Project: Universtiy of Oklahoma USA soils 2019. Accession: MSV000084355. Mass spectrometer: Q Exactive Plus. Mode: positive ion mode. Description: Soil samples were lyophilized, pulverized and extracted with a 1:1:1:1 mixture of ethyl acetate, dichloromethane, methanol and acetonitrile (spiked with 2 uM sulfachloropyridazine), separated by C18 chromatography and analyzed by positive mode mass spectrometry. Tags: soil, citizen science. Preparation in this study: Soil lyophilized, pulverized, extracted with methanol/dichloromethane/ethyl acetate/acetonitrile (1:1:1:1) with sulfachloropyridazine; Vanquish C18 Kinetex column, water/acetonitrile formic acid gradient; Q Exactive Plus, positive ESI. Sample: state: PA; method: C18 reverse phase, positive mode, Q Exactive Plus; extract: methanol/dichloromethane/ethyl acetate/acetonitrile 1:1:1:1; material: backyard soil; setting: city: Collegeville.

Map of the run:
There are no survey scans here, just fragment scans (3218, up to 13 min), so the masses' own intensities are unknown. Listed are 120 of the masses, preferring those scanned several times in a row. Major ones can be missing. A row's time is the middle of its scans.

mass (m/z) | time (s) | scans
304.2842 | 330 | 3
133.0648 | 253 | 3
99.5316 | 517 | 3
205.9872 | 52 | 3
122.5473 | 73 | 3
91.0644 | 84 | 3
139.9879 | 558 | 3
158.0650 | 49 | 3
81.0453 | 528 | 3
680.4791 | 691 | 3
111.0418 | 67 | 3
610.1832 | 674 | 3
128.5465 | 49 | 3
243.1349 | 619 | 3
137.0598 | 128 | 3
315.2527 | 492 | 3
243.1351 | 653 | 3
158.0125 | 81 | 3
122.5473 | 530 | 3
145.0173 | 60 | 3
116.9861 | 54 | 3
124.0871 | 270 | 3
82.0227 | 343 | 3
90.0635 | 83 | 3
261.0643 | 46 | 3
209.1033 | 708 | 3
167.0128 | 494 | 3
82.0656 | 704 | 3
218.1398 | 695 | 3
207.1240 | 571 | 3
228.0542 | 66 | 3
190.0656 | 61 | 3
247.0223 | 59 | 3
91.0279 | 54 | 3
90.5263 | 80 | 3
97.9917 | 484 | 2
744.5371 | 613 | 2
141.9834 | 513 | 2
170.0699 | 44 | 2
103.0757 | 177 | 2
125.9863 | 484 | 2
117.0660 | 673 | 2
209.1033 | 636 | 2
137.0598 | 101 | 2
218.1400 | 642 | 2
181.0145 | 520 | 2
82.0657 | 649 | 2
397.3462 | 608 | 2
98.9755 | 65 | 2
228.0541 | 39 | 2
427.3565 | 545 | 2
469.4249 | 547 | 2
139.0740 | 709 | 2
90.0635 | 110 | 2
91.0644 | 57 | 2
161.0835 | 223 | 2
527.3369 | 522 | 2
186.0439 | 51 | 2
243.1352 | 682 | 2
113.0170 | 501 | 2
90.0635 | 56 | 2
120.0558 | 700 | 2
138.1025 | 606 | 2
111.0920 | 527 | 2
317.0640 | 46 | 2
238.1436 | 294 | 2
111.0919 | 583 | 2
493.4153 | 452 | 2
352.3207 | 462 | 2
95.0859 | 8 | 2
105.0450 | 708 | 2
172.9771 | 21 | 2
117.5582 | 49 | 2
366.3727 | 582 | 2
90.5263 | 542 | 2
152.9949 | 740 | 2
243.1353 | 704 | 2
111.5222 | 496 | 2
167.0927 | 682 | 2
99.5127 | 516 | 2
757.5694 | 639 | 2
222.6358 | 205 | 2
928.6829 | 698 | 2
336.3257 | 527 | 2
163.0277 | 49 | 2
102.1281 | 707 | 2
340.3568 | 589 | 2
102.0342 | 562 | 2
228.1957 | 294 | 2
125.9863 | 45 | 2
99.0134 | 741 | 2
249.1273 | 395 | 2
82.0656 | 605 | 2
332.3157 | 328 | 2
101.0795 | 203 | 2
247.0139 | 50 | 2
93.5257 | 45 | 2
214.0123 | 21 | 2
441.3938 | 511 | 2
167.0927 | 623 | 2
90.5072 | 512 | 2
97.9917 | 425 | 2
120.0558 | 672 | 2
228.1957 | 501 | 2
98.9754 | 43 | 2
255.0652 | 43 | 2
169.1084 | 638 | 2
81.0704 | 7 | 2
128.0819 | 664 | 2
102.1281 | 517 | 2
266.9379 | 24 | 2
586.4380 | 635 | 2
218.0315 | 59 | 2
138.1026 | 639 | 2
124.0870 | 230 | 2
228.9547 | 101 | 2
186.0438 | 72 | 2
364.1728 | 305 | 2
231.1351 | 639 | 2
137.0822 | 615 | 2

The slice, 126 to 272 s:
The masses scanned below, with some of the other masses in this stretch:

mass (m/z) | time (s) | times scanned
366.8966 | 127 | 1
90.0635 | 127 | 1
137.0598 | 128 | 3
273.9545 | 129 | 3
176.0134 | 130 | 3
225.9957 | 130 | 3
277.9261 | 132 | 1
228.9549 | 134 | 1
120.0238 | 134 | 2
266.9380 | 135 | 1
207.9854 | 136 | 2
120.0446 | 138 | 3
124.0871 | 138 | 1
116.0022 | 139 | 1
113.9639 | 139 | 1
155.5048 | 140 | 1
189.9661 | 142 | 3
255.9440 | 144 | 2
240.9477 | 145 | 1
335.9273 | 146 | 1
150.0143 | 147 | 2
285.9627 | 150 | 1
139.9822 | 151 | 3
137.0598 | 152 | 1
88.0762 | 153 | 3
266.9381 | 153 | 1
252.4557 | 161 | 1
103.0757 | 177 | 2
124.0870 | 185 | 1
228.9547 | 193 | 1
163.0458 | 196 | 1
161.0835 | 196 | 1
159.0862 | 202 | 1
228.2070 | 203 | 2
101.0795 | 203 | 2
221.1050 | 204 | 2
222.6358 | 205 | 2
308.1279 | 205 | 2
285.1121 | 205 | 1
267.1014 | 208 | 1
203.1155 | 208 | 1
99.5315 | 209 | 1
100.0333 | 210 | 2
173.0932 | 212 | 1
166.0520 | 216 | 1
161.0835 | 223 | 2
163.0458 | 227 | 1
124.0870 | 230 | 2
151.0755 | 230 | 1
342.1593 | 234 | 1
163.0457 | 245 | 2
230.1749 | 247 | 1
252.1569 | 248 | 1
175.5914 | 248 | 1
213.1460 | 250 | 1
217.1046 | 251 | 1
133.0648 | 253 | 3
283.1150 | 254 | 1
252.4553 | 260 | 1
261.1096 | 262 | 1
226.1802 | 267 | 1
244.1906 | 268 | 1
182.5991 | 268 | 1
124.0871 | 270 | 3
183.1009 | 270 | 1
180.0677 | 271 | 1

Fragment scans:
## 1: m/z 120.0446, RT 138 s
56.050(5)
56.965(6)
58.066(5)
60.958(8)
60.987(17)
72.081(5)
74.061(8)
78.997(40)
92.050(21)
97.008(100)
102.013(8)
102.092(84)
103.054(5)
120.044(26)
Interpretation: Tentative composition C7H6NO+. This spectrum alone may not be enough to confirm it.

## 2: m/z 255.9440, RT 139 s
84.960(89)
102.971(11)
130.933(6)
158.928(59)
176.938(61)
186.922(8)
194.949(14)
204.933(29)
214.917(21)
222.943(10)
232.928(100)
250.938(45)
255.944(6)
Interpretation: Reads as inorganic or metal-containing ion.

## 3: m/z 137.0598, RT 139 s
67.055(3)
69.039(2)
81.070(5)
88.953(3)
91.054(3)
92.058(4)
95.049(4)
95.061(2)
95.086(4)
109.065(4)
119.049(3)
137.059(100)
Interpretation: Tentatively Phenylacetic acid, O=C(O)Cc1ccccc1 (C8H8O2, [M+H]+).
Peak assignments:
- 137.059: precursor
- 119.049: C8H7O+ loss of H2O
- 109.065: C7H9O+ loss of CO
- 95.049: C6H7O+ loss of C2H2O
- 91.054: C7H7+ loss of CH2O2
- 81.070: C6H9+ loss of C2O2
- 67.055: C5H7+ loss of C3H2O2
Candidates for C8H8O2 [M+H]+, with the chance of each:
- Phenylacetic acid, O=C(O)Cc1ccccc1, p=0.52
- 3-(5-Methyl-2-furyl)prop-2-enal, Cc1ccc(C=CC=O)o1, p=0.05
- 2,3,6,6a-tetrahydropentalene-1,5-dione, O=C1C=C2CCC(=O)C2C1, p=0.04
- other, p=0.39

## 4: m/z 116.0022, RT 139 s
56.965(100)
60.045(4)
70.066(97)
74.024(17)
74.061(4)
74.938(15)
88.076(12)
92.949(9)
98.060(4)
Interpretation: No confident formula. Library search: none.

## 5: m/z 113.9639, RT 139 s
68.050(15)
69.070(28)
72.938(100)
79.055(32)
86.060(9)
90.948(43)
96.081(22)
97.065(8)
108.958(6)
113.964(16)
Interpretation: Probably not a sample metabolite as such: iron adduct ion, FeC2H4NO+.

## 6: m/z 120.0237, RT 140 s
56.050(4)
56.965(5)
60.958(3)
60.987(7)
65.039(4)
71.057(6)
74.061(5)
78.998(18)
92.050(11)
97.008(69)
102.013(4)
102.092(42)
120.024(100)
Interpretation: By mass alone: 56.050 C3H6N+. No confident formula. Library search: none.

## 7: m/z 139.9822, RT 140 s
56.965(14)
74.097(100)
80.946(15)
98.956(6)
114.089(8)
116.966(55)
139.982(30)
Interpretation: Reads as inorganic or metal-containing ion.

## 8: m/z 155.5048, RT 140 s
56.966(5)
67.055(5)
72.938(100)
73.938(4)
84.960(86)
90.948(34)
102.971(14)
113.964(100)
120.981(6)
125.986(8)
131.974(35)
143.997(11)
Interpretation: Reads as inorganic or metal-containing ion.

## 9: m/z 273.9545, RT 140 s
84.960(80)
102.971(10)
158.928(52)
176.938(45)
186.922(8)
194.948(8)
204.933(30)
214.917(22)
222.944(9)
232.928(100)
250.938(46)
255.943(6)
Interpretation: Reads as inorganic or metal-containing ion.

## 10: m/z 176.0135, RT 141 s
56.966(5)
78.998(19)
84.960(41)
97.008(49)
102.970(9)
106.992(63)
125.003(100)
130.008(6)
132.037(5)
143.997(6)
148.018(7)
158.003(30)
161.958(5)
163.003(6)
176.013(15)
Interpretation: Probably not a sample metabolite as such: calcium adduct ion, CaC6H6N3O+.

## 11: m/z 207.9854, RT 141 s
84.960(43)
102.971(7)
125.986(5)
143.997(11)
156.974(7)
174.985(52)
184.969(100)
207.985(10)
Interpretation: Reads as inorganic or metal-containing ion.

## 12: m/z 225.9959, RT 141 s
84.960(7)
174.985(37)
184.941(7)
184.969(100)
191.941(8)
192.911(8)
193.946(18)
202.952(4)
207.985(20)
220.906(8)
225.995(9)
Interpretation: Reads as inorganic or metal-containing ion.

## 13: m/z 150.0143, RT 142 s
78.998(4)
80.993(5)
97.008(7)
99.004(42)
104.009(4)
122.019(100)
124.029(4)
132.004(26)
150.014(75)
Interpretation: Neutral losses: H2O to 132.004, CO to 122.019. No confident formula. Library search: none.

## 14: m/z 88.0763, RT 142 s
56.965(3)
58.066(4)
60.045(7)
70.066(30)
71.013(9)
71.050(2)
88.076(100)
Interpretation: C4H10NO+; most likely C4H9NO as [M+H]+. No structure assigned.
Peak assignments:
- 88.076: precursor
- 71.050: C4H7O+ loss of NH3
- 70.066: C4H8N+ loss of H2O
- 60.045: C2H6NO+ loss of C2H4
- 58.066: C3H8N+ loss of CH2O
Candidates for C4H9NO [M+H]+, with the chance of each:
- N-ethylacetamide, CCNC(C)=O, p=0.43
- 3-methylazetidin-2-ol, CC1CNC1O, p=0.06
- 1-methylazetidin-2-ol, CN1CCC1O, p=0.06
- 2-methylazetidin-2-ol, CC1(O)CCN1, p=0.04
- other, p=0.41

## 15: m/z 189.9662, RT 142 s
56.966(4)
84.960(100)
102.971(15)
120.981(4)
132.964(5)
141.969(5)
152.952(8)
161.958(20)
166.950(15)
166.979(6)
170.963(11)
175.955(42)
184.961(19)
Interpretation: Reads as inorganic or metal-containing ion.

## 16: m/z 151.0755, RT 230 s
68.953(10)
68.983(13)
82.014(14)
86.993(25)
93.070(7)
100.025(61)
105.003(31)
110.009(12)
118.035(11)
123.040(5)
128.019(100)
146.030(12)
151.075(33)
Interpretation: Tentative composition C9H11O2+. Much of the strong signal is not assigned to this ion.

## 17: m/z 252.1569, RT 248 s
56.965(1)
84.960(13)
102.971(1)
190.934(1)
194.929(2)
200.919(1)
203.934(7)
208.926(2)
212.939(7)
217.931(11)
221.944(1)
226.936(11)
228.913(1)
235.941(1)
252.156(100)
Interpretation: Ion formula C12H23NNaO3+; adduct and structure open. Another ion of the same compound would help confirm this.

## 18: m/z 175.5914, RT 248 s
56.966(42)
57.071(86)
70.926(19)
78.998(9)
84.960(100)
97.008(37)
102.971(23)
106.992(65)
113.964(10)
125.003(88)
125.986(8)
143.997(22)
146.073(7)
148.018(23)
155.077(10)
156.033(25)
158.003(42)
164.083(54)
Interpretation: No confident formula. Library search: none.

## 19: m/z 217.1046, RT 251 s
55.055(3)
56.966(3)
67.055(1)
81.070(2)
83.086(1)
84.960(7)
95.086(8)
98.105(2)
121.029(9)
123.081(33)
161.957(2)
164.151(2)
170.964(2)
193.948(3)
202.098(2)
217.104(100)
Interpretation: By mass alone: 55.055 C4H7+. No confident formula. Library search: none.

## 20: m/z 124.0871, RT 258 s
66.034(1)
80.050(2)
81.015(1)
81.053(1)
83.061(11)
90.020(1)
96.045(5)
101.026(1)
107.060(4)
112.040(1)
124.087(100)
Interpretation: Ion formula C6H10N3+; adduct and structure open. Class: Diazines.
Peak assignments:
- 124.087: precursor
- 107.060: C6H7N2+ loss of NH3
- 83.061: C4H7N2+ loss of C2H3N
- 80.050: C5H6N+ loss of CH4N2
- 66.034: C4H4N+ loss of C2H6N2

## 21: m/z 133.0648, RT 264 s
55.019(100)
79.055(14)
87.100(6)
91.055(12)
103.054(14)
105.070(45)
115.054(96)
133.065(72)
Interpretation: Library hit: cinnamaldehyde; C9H8O; [M+H]+; O=CC=Cc1ccccc1.
Peak assignments:
- 133.065: precursor
- 115.054: C9H7+ loss of H2O
- 105.070: C8H9+ loss of CO
- 103.054: C8H7+ loss of CH2O
- 91.055: C7H7+ benzyl/tropylium
- 79.055: C6H7+ (*c1ccccc1)
- 55.019: C3H3O+ loss of C6H6

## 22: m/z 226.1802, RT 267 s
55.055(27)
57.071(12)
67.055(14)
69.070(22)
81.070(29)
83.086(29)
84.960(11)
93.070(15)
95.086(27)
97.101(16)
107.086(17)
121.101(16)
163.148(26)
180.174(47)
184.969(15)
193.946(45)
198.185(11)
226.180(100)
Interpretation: Ion formula C13H24NO2+; adduct and structure open.
Peak assignments:
- 226.180: precursor
- 198.185: C12H24NO+ loss of CO
- 180.174: C12H22N+ loss of CH2O2
- 163.148: C12H19+ loss of CH5NO2
- 121.101: C9H13+ loss of C4H11NO2
- 107.086: C8H11+ loss of C5H13NO2
- 97.101: C7H13+ loss of C6H11NO2
- 95.086: C7H11+ loss of C6H13NO2
- 93.070: C7H9+ loss of C6H15NO2
- 83.086: C6H11+ loss of C7H13NO2
- 81.070: C6H9+ loss of C7H15NO2
- 69.070: C5H9+ loss of C8H15NO2
- 67.055: C5H7+ loss of C8H17NO2
- 57.071: C4H9+ loss of C9H15NO2
- 55.055: C4H7+ loss of C9H17NO2

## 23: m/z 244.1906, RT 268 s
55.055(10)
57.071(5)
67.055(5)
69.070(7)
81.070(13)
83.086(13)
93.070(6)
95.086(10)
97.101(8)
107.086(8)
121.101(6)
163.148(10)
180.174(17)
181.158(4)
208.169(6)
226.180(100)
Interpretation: C13H26NO3+; most likely C13H25NO3 as [M+H]+. No structure assigned. Class: Fatty Acyls.
Peak assignments:
- 226.180: C13H24NO2+ loss of H2O
- 208.169: C13H22NO+ loss of 2 H2O
- 181.158: C12H21O+ loss of CH5NO2
- 180.174: C12H22N+ loss of CH2O2 + H2O
- 163.148: C12H19+
- 121.101: C9H13+
- 107.086: C8H11+
- 97.101: C7H13+ loss of C6H13NO3
- 95.086: C7H11+ loss of C6H15NO3
- 93.070: C7H9+
- 83.086: C6H11+ loss of C7H15NO3
- 81.070: C6H9+ loss of C7H17NO3
- 69.070: C5H9+ loss of C8H17NO3
- 67.055: C5H7+ loss of C8H19NO3
- 57.071: C4H9+ loss of C9H17NO3
- 55.055: C4H7+ loss of C9H19NO3
Candidates for C13H25NO3 [M+H]+, with the chance of each:
- 13-amino-13-oxotridecanoic acid, NC(=O)CCCCCCCCCCCC(=O)O (in silico), p=0.21
- other, p=0.79

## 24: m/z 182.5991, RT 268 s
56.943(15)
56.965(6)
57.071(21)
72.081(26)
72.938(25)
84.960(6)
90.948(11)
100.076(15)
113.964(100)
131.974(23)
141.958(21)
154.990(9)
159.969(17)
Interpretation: Reads as inorganic or metal-containing ion.

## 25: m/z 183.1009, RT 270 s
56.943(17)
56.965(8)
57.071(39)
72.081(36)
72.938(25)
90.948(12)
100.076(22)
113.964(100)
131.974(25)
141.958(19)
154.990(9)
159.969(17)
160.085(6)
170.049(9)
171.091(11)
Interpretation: Tentative composition C10H15O3+. This spectrum alone may not be enough to confirm it. Much of the strong signal is not assigned to this ion.

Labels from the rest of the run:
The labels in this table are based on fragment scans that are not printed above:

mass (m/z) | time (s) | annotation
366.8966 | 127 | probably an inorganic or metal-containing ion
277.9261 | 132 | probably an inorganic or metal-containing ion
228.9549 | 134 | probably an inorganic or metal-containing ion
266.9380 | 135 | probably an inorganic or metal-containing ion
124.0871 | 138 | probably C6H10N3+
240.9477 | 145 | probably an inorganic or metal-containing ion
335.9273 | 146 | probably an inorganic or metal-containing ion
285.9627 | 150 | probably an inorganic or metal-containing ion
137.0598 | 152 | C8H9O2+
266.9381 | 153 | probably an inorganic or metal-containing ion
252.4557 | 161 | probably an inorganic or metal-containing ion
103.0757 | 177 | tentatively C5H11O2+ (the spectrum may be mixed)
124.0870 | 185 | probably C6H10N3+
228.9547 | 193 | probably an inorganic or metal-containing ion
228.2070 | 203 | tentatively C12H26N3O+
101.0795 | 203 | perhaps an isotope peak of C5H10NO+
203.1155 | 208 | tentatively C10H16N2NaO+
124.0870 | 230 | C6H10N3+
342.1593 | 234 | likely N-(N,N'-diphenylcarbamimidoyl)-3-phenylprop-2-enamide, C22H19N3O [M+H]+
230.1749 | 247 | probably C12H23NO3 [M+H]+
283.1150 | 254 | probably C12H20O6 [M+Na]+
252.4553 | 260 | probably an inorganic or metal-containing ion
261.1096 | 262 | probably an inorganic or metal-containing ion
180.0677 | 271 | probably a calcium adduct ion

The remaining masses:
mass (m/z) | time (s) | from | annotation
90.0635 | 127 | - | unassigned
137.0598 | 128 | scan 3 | tentatively Phenylacetic acid, C8H8O2 [M+H]+
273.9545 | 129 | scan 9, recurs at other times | probably an inorganic or metal-containing ion (perhaps background, or a peak's tail)
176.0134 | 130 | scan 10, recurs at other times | probably a calcium adduct ion (perhaps background, or a peak's tail)
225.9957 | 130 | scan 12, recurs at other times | probably an inorganic or metal-containing ion (perhaps background, or a peak's tail)
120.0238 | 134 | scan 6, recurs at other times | unassigned (perhaps background, or a peak's tail)
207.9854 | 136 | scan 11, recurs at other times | probably an inorganic or metal-containing ion (perhaps background, or a peak's tail)
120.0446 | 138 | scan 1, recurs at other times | tentatively C7H6NO+ (perhaps background, or a peak's tail)
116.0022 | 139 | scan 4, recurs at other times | unassigned (perhaps background, or a peak's tail)
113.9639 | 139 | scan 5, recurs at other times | probably an iron adduct ion (perhaps background, or a peak's tail)
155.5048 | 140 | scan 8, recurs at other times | probably an inorganic or metal-containing ion (perhaps background, or a peak's tail)
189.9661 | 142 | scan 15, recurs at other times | probably an inorganic or metal-containing ion (perhaps background, or a peak's tail)
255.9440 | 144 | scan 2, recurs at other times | probably an inorganic or metal-containing ion (perhaps background, or a peak's tail)
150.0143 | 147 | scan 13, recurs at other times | unassigned (perhaps background, or a peak's tail)
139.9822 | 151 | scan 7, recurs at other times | probably an inorganic or metal-containing ion (perhaps background, or a peak's tail)
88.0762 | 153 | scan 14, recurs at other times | probably C4H9NO [M+H]+ (perhaps background, or a peak's tail)
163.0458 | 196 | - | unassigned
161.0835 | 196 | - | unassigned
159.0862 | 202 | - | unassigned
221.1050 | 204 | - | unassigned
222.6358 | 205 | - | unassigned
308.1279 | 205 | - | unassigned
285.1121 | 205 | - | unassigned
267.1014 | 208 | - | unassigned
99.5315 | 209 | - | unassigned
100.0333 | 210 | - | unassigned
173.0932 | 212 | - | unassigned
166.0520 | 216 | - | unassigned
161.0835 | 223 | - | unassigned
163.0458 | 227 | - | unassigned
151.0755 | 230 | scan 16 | tentatively C9H11O2+ (the spectrum may be mixed)
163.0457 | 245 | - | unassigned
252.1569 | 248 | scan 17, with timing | probably [M+Na]+ of the molecule that gives 230.1749 (C12H23NO3)
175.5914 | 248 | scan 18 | unassigned
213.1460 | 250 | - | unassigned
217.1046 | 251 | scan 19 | unassigned
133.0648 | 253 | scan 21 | putatively cinnamaldehyde, C9H8O [M+H]+
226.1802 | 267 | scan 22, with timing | probably [M+H-H2O]+ of the molecule that gives 244.1906 (C13H25NO3)
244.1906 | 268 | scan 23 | probably C13H25NO3 [M+H]+
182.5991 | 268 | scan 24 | probably an inorganic or metal-containing ion
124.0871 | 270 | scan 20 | C6H10N3+
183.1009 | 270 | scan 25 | tentatively C10H15O3+ (the spectrum may be mixed)

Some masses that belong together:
- At 247 s, 2 masses probably come from one molecule, C12H23NO3: 230.1749 [M+H]+ and 252.1569 [M+Na]+.
- At 268 s, 2 masses probably come from one molecule, C13H25NO3: 244.1906 [M+H]+ and 226.1802 [M+H-H2O]+.